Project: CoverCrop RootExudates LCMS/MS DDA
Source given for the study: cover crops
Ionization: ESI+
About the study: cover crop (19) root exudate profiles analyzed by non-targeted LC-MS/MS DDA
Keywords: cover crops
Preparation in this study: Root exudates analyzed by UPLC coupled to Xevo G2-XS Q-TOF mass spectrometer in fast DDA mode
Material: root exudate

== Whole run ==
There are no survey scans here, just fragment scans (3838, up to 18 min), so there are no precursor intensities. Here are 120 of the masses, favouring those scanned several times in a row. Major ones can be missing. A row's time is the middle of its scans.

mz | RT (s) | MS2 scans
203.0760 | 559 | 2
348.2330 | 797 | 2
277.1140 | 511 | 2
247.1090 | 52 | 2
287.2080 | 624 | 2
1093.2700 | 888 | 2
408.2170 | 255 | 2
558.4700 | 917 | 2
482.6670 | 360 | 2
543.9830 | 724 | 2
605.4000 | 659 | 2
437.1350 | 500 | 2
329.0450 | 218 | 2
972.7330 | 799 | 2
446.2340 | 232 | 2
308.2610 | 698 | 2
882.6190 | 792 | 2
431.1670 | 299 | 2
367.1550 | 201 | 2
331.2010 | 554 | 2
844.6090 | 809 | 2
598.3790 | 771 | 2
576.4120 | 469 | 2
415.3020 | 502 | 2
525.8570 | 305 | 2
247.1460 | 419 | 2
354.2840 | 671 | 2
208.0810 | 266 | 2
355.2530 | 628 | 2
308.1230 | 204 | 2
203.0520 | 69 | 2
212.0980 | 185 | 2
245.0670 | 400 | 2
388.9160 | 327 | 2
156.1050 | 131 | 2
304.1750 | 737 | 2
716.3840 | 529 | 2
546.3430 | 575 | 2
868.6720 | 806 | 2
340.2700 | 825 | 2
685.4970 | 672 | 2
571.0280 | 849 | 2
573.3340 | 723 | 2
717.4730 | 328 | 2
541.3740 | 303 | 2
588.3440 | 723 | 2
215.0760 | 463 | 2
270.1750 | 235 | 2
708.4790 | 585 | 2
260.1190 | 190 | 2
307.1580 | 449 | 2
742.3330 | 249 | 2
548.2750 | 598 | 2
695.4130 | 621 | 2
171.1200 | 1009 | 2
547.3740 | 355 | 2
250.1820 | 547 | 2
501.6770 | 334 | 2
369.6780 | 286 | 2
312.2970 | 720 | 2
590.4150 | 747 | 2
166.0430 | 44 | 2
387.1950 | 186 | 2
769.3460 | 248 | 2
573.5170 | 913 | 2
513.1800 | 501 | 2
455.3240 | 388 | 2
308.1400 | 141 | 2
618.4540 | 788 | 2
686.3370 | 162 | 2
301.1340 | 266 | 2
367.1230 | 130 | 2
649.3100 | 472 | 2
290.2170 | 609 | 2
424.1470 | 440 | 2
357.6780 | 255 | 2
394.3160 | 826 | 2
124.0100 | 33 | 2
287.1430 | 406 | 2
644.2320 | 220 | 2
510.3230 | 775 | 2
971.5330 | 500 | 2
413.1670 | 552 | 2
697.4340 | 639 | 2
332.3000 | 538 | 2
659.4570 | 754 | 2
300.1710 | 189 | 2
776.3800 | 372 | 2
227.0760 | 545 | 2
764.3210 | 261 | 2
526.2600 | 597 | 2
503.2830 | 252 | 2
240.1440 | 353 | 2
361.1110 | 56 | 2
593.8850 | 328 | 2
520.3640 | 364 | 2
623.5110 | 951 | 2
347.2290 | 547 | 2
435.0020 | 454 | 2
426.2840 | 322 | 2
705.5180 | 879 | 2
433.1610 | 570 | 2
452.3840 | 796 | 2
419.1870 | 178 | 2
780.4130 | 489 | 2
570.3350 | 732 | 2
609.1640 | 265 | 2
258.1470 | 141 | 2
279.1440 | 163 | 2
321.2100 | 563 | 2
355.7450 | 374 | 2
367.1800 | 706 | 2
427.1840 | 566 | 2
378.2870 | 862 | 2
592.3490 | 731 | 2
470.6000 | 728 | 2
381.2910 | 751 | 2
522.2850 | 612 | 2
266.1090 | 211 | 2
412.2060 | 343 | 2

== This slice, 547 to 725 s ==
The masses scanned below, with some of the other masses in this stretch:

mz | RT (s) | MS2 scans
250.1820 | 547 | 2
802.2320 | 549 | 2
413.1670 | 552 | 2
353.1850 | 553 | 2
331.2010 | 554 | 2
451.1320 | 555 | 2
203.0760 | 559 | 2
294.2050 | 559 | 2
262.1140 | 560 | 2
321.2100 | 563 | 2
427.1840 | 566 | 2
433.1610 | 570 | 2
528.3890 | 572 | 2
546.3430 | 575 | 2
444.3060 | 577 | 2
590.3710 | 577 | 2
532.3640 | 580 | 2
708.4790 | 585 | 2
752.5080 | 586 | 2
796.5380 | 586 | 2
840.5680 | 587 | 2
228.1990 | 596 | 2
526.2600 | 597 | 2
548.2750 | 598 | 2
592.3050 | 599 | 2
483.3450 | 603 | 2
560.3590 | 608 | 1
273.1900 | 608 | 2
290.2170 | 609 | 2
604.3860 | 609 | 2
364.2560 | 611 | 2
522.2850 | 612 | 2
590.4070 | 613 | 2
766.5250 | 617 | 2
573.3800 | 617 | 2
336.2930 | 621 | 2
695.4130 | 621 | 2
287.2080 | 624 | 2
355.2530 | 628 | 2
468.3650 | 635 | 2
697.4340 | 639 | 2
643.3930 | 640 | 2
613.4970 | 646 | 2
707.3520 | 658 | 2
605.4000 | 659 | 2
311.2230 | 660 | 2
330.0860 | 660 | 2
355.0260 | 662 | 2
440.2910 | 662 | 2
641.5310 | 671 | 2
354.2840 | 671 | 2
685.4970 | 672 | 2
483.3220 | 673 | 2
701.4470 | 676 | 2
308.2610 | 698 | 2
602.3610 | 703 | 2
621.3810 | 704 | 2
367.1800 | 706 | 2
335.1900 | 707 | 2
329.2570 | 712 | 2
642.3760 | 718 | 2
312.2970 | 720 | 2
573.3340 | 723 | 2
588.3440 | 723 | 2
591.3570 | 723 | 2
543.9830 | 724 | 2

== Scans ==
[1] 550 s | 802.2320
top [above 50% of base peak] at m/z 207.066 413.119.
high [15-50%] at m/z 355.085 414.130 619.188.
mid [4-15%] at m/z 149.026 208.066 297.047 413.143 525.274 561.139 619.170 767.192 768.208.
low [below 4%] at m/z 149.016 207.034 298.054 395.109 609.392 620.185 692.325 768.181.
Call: Tentative composition C41H40NO16+.
Assigned peaks: 207.066 C11H11O4+ | 297.047 C9H13O11+ | 413.119 C29H17O3+ | 413.143 C19H25O10+ | 561.139 C30H25O11+ | 767.192 C41H35O15+ loss of H2O + NH3

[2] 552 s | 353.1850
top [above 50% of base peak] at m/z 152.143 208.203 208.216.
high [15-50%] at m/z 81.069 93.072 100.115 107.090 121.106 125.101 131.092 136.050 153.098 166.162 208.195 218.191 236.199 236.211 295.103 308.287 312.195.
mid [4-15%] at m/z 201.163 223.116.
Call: Tentative composition C21H25N2O3+. This scan alone may not settle the call. Some main peaks are unassigned, so the spectrum may be mixed.

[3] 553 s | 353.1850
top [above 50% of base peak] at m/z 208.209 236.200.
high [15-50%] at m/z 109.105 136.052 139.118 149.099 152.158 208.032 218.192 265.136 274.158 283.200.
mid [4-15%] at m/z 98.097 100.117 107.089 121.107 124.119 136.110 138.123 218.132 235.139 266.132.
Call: Tentative composition C21H25N2O3+. This scan alone may not settle the call. Some main peaks are unassigned, so the spectrum may be mixed.

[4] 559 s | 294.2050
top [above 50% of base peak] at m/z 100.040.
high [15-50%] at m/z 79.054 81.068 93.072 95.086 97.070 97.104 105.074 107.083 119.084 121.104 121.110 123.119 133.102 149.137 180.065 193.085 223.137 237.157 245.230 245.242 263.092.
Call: Tentative composition C17H28NO3+.

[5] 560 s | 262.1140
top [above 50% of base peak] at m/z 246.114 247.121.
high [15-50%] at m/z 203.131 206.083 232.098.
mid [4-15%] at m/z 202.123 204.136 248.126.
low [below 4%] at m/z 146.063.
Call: Likely calcium adduct ion: CaC10H24NO2S+.

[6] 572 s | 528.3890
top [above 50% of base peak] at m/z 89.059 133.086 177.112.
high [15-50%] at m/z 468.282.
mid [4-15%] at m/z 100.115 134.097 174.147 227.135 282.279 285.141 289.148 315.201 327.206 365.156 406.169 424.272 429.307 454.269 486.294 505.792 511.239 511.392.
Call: Tentative composition C29H54NO7+.
Assigned peaks: 134.097 C9H12N+ | 174.147 C9H20NO2+ | 282.279 C18H36NO+

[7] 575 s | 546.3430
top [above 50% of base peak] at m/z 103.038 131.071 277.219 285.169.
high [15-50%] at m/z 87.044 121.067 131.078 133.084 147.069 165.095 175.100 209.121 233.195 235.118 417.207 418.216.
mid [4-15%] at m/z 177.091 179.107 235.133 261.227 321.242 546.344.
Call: Tentative composition C31H48NO7+.
Assigned peaks: 87.044 C4H7O2+ | 103.038 C4H7O3+ | 131.071 C6H11O3+ | 177.091 C11H13O2+ | 179.107 C11H15O2+ | 235.118 C10H19O6+ | 235.133 C14H19O3+ | 277.219 C18H29O2+ | 285.169 C15H25O5+ | 321.242 C20H33O3+ | 546.344 precursor

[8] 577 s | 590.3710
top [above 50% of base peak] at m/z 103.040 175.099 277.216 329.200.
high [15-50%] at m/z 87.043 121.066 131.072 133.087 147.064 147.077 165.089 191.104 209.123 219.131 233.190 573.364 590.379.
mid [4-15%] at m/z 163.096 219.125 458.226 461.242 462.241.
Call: Tentative composition C33H52NO8+.
Assigned peaks: 87.043 C4H7O2+ | 103.040 C4H7O3+ | 131.072 C6H11O3+ | 147.064 C6H11O4+ | 163.096 C7H15O4+ | 233.190 C16H25O+ | 277.216 C18H29O2+

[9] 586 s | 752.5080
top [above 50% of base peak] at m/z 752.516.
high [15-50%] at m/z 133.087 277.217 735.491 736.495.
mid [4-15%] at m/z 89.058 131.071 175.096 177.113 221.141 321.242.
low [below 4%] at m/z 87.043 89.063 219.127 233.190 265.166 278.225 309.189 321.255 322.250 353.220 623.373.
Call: Likely formula C38H70O13 ([M+NH4]+, ion C38H74NO13+).
Structure candidates for C38H70O13 [M+NH4]+, most likely first: CC(C)(C)CC(C)(C)c1ccc(OCCOCCOCCOCCOCCOCCOCCOCCOCCOCCOCCOCCO)cc1, p=48% | CCCCCCCCc1ccc(OCCOCCOCCOCCOCCOCCOCCOCCOCCOCCOCCOCCO)cc1, p=7% | other, p=45%
Assigned peaks: 87.043 C4H7O2+ | 131.071 C6H11O3+ | 133.087 C6H13O3+ | 175.096 C8H15O4+ | 177.113 C8H17O4+ | 233.190 C16H25O+ | 265.166 C12H25O6+ | 277.217 C18H29O2+ | 309.189 C14H29O7+ | 321.242 C20H33O3+ | 321.255 C24H33+ | 735.491 C38H71O13+ loss of NH3 | 752.516 precursor

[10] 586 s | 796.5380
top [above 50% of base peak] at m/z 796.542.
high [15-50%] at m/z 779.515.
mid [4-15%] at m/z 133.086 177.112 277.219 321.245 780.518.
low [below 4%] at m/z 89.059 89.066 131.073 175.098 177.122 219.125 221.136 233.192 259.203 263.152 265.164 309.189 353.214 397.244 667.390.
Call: Tentative composition C40H78NO14+.
Assigned peaks: 89.059 C4H9O2+ | 133.086 C6H13O3+ | 175.098 C8H15O4+ | 177.112 C8H17O4+ | 233.192 C16H25O+ | 265.164 C12H25O6+ | 277.219 C18H29O2+ | 397.244 C18H37O9+ | 779.515 C40H75O14+ loss of NH3 | 796.542 precursor

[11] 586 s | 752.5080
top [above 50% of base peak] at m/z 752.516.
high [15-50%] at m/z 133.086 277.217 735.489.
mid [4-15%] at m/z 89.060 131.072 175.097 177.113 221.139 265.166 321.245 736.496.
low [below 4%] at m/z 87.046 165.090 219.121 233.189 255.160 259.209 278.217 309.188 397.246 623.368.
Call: Likely formula C38H70O13 ([M+NH4]+, ion C38H74NO13+).
Structure candidates for C38H70O13 [M+NH4]+, most likely first: CC(C)(C)CC(C)(C)c1ccc(OCCOCCOCCOCCOCCOCCOCCOCCOCCOCCOCCOCCO)cc1, p=48% | CCCCCCCCc1ccc(OCCOCCOCCOCCOCCOCCOCCOCCOCCOCCOCCOCCO)cc1, p=7% | other, p=45%
Assigned peaks: 89.060 C4H9O2+ | 131.072 C6H11O3+ | 133.086 C6H13O3+ | 165.090 C10H13O2+ | 175.097 C8H15O4+ | 177.113 C8H17O4+ | 221.139 C10H21O5+ | 233.189 C16H25O+ | 255.160 C14H23O4+ | 265.166 C12H25O6+ | 277.217 C18H29O2+ | 623.368 C30H55O13+ loss of C8H19N | 735.489 C38H71O13+ loss of NH3 | 752.516 precursor

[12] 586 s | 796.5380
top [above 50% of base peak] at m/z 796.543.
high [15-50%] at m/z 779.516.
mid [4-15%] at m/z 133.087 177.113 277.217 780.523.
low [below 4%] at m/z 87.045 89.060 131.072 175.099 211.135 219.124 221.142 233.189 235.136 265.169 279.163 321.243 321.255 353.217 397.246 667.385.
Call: [M+NH4]+ of C40H74O14; best candidate, uncertain: Triton X-100.13, CC(C)(C)CC(C)(C)c1ccc(OCCOCCOCCOCCOCCOCCOCCOCCOCCOCCOCCOCCOCCO)cc1.
Structure candidates for C40H74O14 [M+NH4]+, most likely first: Triton X-100.13, CC(C)(C)CC(C)(C)c1ccc(OCCOCCOCCOCCOCCOCCOCCOCCOCCOCCOCCOCCOCCO)cc1, p=64% | other, p=36%
Assigned peaks: 89.060 C4H9O2+ | 133.087 C6H13O3+ | 177.113 C8H17O4+ | 219.124 C10H19O5+ | 233.189 C16H25O+ | 277.217 C18H29O2+ | 321.243 C20H33O3+ | 353.217 C16H33O8+ | 667.385 C32H59O14+ loss of C8H19N | 779.516 C40H75O14+ loss of NH3 | 796.543 precursor

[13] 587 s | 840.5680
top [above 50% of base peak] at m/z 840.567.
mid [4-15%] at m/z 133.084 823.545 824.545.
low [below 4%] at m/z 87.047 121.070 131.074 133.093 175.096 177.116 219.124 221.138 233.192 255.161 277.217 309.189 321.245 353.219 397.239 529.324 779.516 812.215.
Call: Tentative composition C42H82NO15+.
Assigned peaks: 133.084 C6H13O3+ | 175.096 C8H15O4+ | 219.124 C10H19O5+ | 221.138 C10H21O5+ | 233.192 C16H25O+ | 277.217 C18H29O2+ | 309.189 C14H29O7+ | 353.219 C16H33O8+ | 529.324 C24H49O12+ | 779.516 C40H75O14+ loss of C2H7NO | 823.545 C42H79O15+ loss of NH3 | 840.567 precursor

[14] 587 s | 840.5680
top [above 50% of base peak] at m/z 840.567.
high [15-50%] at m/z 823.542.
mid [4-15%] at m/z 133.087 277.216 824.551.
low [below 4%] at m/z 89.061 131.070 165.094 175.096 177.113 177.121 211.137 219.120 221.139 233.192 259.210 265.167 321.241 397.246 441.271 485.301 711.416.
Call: [M+NH4]+ of C42H78O15; best candidate, uncertain: Triton X-100.14, CC(C)(C)CC(C)(C)c1ccc(OCCOCCOCCOCCOCCOCCOCCOCCOCCOCCOCCOCCOCCOCCO)cc1.
Structure candidates for C42H78O15 [M+NH4]+, most likely first: Triton X-100.14, CC(C)(C)CC(C)(C)c1ccc(OCCOCCOCCOCCOCCOCCOCCOCCOCCOCCOCCOCCOCCOCCO)cc1, p=59% | CCCCCCCCc1ccc(OCCOCCOCCOCCOCCOCCOCCOCCOCCOCCOCCOCCOCCOCCO)cc1, p=6% | other, p=35%
Assigned peaks: 89.061 C4H9O2+ | 131.070 C6H11O3+ | 133.087 C6H13O3+ | 175.096 C8H15O4+ | 177.113 C8H17O4+ | 221.139 C10H21O5+ | 233.192 C16H25O+ | 277.216 C18H29O2+ | 321.241 C20H33O3+ | 441.271 C20H41O10+ | 711.416 C34H63O15+ loss of C8H19N | 823.542 C42H79O15+ loss of NH3 | 840.567 precursor

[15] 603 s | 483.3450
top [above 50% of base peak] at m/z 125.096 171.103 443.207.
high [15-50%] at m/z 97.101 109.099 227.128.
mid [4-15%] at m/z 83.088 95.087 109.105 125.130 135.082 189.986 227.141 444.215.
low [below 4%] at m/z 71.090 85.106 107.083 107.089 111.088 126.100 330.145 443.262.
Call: Tentative composition C26H47N2O6+. This spectrum alone may not be enough to confirm it.
Structure candidates for C26H43NO6 [M+NH4]+, most likely first: glycohyocholic acid, CC(CCC(=O)NCC(=O)O)C1CCC2C3C(O)C(O)C4CC(O)CCC4(C)C3CCC12C, p=8% | CC(CCC(=O)NCC(=O)O)C1CCC2C3(O)CCC4CC(O)CCC4(C)C3CC(O)C12C, p=4% | glycocholic acid, CC(CCC(=O)NCC(=O)O)C1CCC2C3C(O)CC4CC(O)CCC4(C)C3CC(O)C12C, p=3% | other, p=85%
Assigned peaks: 95.087 C7H11+ | 97.101 C7H13+ | 125.096 C8H13O+ | 227.128 C12H19O4+

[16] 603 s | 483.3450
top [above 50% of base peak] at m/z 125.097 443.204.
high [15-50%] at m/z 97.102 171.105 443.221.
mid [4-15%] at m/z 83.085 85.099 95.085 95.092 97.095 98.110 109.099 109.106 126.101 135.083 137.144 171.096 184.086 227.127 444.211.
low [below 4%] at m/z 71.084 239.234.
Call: Tentative composition C29H48NaO4+. This spectrum alone may not be enough to confirm it. Some main peaks are unassigned, so the spectrum may be mixed.

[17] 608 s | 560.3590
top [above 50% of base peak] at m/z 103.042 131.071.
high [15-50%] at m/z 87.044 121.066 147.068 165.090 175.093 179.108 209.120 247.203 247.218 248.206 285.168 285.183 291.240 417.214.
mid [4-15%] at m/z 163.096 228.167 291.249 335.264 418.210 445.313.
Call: Tentative composition C32H50NO7+.
Assigned peaks: 87.044 C4H7O2+ | 131.071 C6H11O3+ | 163.096 C7H15O4+ | 165.090 C10H13O2+ | 179.108 C11H15O2+ | 285.168 C15H25O5+ | 285.183 C19H25O2+

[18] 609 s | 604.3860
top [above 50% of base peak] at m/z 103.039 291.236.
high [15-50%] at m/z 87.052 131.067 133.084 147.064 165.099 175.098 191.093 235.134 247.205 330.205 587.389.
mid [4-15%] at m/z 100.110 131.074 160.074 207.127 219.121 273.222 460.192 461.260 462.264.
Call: Tentative composition C34H54NO8+.
Assigned peaks: 103.039 C4H7O3+ | 147.064 C6H11O4+ | 160.074 C10H10NO+ | 175.098 C8H15O4+ | 219.121 C10H19O5+ | 235.134 C14H19O3+ | 247.205 C17H27O+ | 273.222 C19H29O+ | 330.205 C20H28NO3+

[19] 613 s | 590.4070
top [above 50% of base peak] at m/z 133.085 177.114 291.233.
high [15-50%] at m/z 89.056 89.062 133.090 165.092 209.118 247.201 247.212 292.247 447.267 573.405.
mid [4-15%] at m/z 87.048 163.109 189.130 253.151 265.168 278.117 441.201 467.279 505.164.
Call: Tentative composition C34H56NO7+. This scan alone may not settle the call.
Assigned peaks: 165.092 C10H13O2+ | 209.118 C12H17O3+ | 278.117 C18H16NO2+ | 291.233 C19H31O2+ | 292.247 C15H34NO4+

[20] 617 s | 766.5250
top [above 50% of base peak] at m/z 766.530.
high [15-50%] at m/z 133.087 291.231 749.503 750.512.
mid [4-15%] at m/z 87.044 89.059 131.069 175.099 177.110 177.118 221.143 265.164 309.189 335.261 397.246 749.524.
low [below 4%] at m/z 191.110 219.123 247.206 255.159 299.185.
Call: Tentative composition C39H76NO13+.
Assigned peaks: 87.044 C4H7O2+ | 89.059 C4H9O2+ | 133.087 C6H13O3+ | 219.123 C10H19O5+ | 247.206 C17H27O+ | 255.159 C14H23O4+ | 265.164 C12H25O6+ | 291.231 C19H31O2+ | 299.185 C16H27O5+ | 309.189 C14H29O7+ | 749.503 C39H73O13+ loss of NH3 | 766.530 precursor

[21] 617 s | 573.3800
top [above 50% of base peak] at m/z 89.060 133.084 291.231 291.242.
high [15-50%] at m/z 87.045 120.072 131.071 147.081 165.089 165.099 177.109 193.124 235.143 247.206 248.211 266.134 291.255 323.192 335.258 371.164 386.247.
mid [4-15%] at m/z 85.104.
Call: Tentative composition C34H53O7+. Another ion of the same compound would help confirm this.

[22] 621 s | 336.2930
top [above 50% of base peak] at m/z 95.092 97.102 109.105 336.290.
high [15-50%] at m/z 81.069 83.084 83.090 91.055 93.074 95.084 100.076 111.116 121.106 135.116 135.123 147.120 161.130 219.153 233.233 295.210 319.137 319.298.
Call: Tentative composition C21H38NO2+. This scan alone may not settle the call.

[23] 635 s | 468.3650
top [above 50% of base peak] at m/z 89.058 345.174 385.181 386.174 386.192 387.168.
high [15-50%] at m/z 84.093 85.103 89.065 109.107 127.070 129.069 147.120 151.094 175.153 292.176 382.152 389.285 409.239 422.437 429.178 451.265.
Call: Tentative composition C27H50NO5+. This spectrum alone may not be enough to confirm it.

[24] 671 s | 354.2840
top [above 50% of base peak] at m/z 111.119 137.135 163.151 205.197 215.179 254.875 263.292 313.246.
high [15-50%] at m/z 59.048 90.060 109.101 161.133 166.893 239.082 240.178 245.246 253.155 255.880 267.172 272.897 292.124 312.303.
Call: Tentative composition C17H40NO6+. This spectrum alone may not be enough to confirm it.

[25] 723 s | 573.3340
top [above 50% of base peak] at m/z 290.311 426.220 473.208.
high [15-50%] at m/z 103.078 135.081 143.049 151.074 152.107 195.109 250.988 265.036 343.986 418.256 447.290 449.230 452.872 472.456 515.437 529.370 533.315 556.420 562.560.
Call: [M+H]+ of C35H44N2O5; best candidate, uncertain: COCC(NC(=O)C(NC(=O)C(CCCc1ccc(-c2ccccc2)c(C)c1)CC(=O)O)C(C)(C)C)c1ccccc1.
Assigned peaks: 135.081 C9H11O+ | 143.049 C10H7O+ | 151.074 C9H11O2+ | 152.107 C9H14NO+ | 418.256 C24H36NO5+ loss of C11H9N | 426.220 C32H28N+ | 447.290 C30H39O3+ loss of C5H6N2O2 | 449.230 C28H33O5+ loss of C7H12N2 | 473.208 C28H29N2O5+ loss of C7H16

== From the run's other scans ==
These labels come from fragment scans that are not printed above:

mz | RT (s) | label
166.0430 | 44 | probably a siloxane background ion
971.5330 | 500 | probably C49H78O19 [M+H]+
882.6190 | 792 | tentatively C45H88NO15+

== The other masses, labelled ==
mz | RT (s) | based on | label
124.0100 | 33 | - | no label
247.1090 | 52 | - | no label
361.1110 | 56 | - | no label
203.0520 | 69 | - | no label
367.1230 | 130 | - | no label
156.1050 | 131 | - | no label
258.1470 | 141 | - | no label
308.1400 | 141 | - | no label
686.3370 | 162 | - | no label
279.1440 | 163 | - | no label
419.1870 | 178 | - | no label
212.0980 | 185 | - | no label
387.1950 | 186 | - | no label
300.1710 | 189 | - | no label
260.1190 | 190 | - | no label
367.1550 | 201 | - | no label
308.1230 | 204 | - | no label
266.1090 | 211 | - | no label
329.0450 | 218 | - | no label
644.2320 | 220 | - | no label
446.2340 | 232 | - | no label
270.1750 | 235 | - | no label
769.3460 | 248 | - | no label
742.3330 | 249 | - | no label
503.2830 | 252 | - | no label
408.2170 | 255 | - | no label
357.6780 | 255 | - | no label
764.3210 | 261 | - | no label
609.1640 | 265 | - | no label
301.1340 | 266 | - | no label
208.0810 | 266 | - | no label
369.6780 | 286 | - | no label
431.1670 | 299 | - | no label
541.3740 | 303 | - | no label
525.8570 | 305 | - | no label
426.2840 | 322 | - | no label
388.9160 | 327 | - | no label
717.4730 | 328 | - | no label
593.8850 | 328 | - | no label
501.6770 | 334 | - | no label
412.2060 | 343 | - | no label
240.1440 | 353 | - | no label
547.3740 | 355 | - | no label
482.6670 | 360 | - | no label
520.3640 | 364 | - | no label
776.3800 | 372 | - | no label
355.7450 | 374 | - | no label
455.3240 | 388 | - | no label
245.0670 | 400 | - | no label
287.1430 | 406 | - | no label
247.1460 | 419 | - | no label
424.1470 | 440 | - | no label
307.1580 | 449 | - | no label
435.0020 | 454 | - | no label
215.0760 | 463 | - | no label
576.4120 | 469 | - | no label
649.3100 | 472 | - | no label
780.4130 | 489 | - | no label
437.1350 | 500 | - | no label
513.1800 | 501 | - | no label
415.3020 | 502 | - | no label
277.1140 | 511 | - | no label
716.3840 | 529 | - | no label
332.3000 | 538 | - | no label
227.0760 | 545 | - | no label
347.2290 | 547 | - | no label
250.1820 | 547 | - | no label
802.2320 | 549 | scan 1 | tentatively C41H40NO16+
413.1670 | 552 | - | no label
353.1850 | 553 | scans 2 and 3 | tentatively C21H25N2O3+ (the spectrum may be mixed)
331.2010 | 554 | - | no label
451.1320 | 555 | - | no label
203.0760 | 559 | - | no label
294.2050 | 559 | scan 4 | tentatively C17H28NO3+
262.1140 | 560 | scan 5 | probably a calcium adduct ion
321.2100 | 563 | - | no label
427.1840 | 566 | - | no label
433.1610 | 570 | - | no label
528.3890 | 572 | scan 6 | tentatively C29H54NO7+
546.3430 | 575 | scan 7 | tentatively C31H48NO7+
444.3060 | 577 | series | probably a PEG-type polymer or detergent, one of a series 44.026 Da apart in neutral mass
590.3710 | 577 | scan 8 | tentatively C33H52NO8+
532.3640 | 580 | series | probably a PEG-type polymer or detergent, one of a series 44.026 Da apart in neutral mass
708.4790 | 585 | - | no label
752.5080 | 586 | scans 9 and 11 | probably C38H70O13 [M+NH4]+
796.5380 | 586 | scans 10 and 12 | tentatively Triton X-100.13, C40H74O14 [M+NH4]+, usually a lab contaminant
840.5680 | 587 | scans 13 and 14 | tentatively Triton X-100.14, C42H78O15 [M+NH4]+, usually a lab contaminant
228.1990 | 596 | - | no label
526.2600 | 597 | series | probably a PEG-type polymer or detergent, one of a series 44.026 Da apart in neutral mass
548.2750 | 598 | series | probably a PEG-type polymer or detergent, one of a series 44.026 Da apart in neutral mass
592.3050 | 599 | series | probably a PEG-type polymer or detergent, one of a series 44.026 Da apart in neutral mass
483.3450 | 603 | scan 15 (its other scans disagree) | tentatively C26H47N2O6+
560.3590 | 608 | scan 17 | tentatively C32H50NO7+
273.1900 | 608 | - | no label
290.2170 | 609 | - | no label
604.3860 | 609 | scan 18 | tentatively C34H54NO8+
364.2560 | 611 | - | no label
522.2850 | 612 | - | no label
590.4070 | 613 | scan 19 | tentatively C34H56NO7+
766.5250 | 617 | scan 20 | tentatively C39H76NO13+
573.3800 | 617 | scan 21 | tentatively C34H53O7+
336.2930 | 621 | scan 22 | tentatively C21H38NO2+
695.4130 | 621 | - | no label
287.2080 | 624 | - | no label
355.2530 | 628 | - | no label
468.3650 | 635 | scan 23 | tentatively C27H50NO5+
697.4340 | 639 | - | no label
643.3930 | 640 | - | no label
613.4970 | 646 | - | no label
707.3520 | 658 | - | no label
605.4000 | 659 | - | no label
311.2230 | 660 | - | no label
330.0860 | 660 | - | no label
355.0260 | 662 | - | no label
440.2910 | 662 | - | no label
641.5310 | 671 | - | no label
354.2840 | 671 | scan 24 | tentatively C17H40NO6+
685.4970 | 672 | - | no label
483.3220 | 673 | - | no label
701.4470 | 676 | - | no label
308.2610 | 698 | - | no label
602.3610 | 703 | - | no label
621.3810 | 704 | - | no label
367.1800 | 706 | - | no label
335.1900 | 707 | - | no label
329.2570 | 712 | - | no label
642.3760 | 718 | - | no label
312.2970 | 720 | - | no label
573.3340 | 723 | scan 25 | tentatively COCC(NC(=O)C(NC(=O)C(CCCc1ccc(-c2ccccc2)c(C)c1)CC(=O)O)C(C)(C)C)c1ccccc1, C35H44N2O5 [M+H]+
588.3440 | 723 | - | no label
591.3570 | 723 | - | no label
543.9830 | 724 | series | probably a PEG-type polymer or detergent, one of a series 44.026 Da apart in neutral mass
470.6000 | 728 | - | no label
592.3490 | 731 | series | probably a PEG-type polymer or detergent, one of a series 44.026 Da apart in neutral mass
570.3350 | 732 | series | probably a PEG-type polymer or detergent, one of a series 44.026 Da apart in neutral mass
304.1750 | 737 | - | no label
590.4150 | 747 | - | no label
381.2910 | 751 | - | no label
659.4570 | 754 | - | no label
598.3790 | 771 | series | probably a PEG-type polymer or detergent, one of a series 44.026 Da apart in neutral mass
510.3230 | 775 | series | probably a PEG-type polymer or detergent, one of a series 44.026 Da apart in neutral mass
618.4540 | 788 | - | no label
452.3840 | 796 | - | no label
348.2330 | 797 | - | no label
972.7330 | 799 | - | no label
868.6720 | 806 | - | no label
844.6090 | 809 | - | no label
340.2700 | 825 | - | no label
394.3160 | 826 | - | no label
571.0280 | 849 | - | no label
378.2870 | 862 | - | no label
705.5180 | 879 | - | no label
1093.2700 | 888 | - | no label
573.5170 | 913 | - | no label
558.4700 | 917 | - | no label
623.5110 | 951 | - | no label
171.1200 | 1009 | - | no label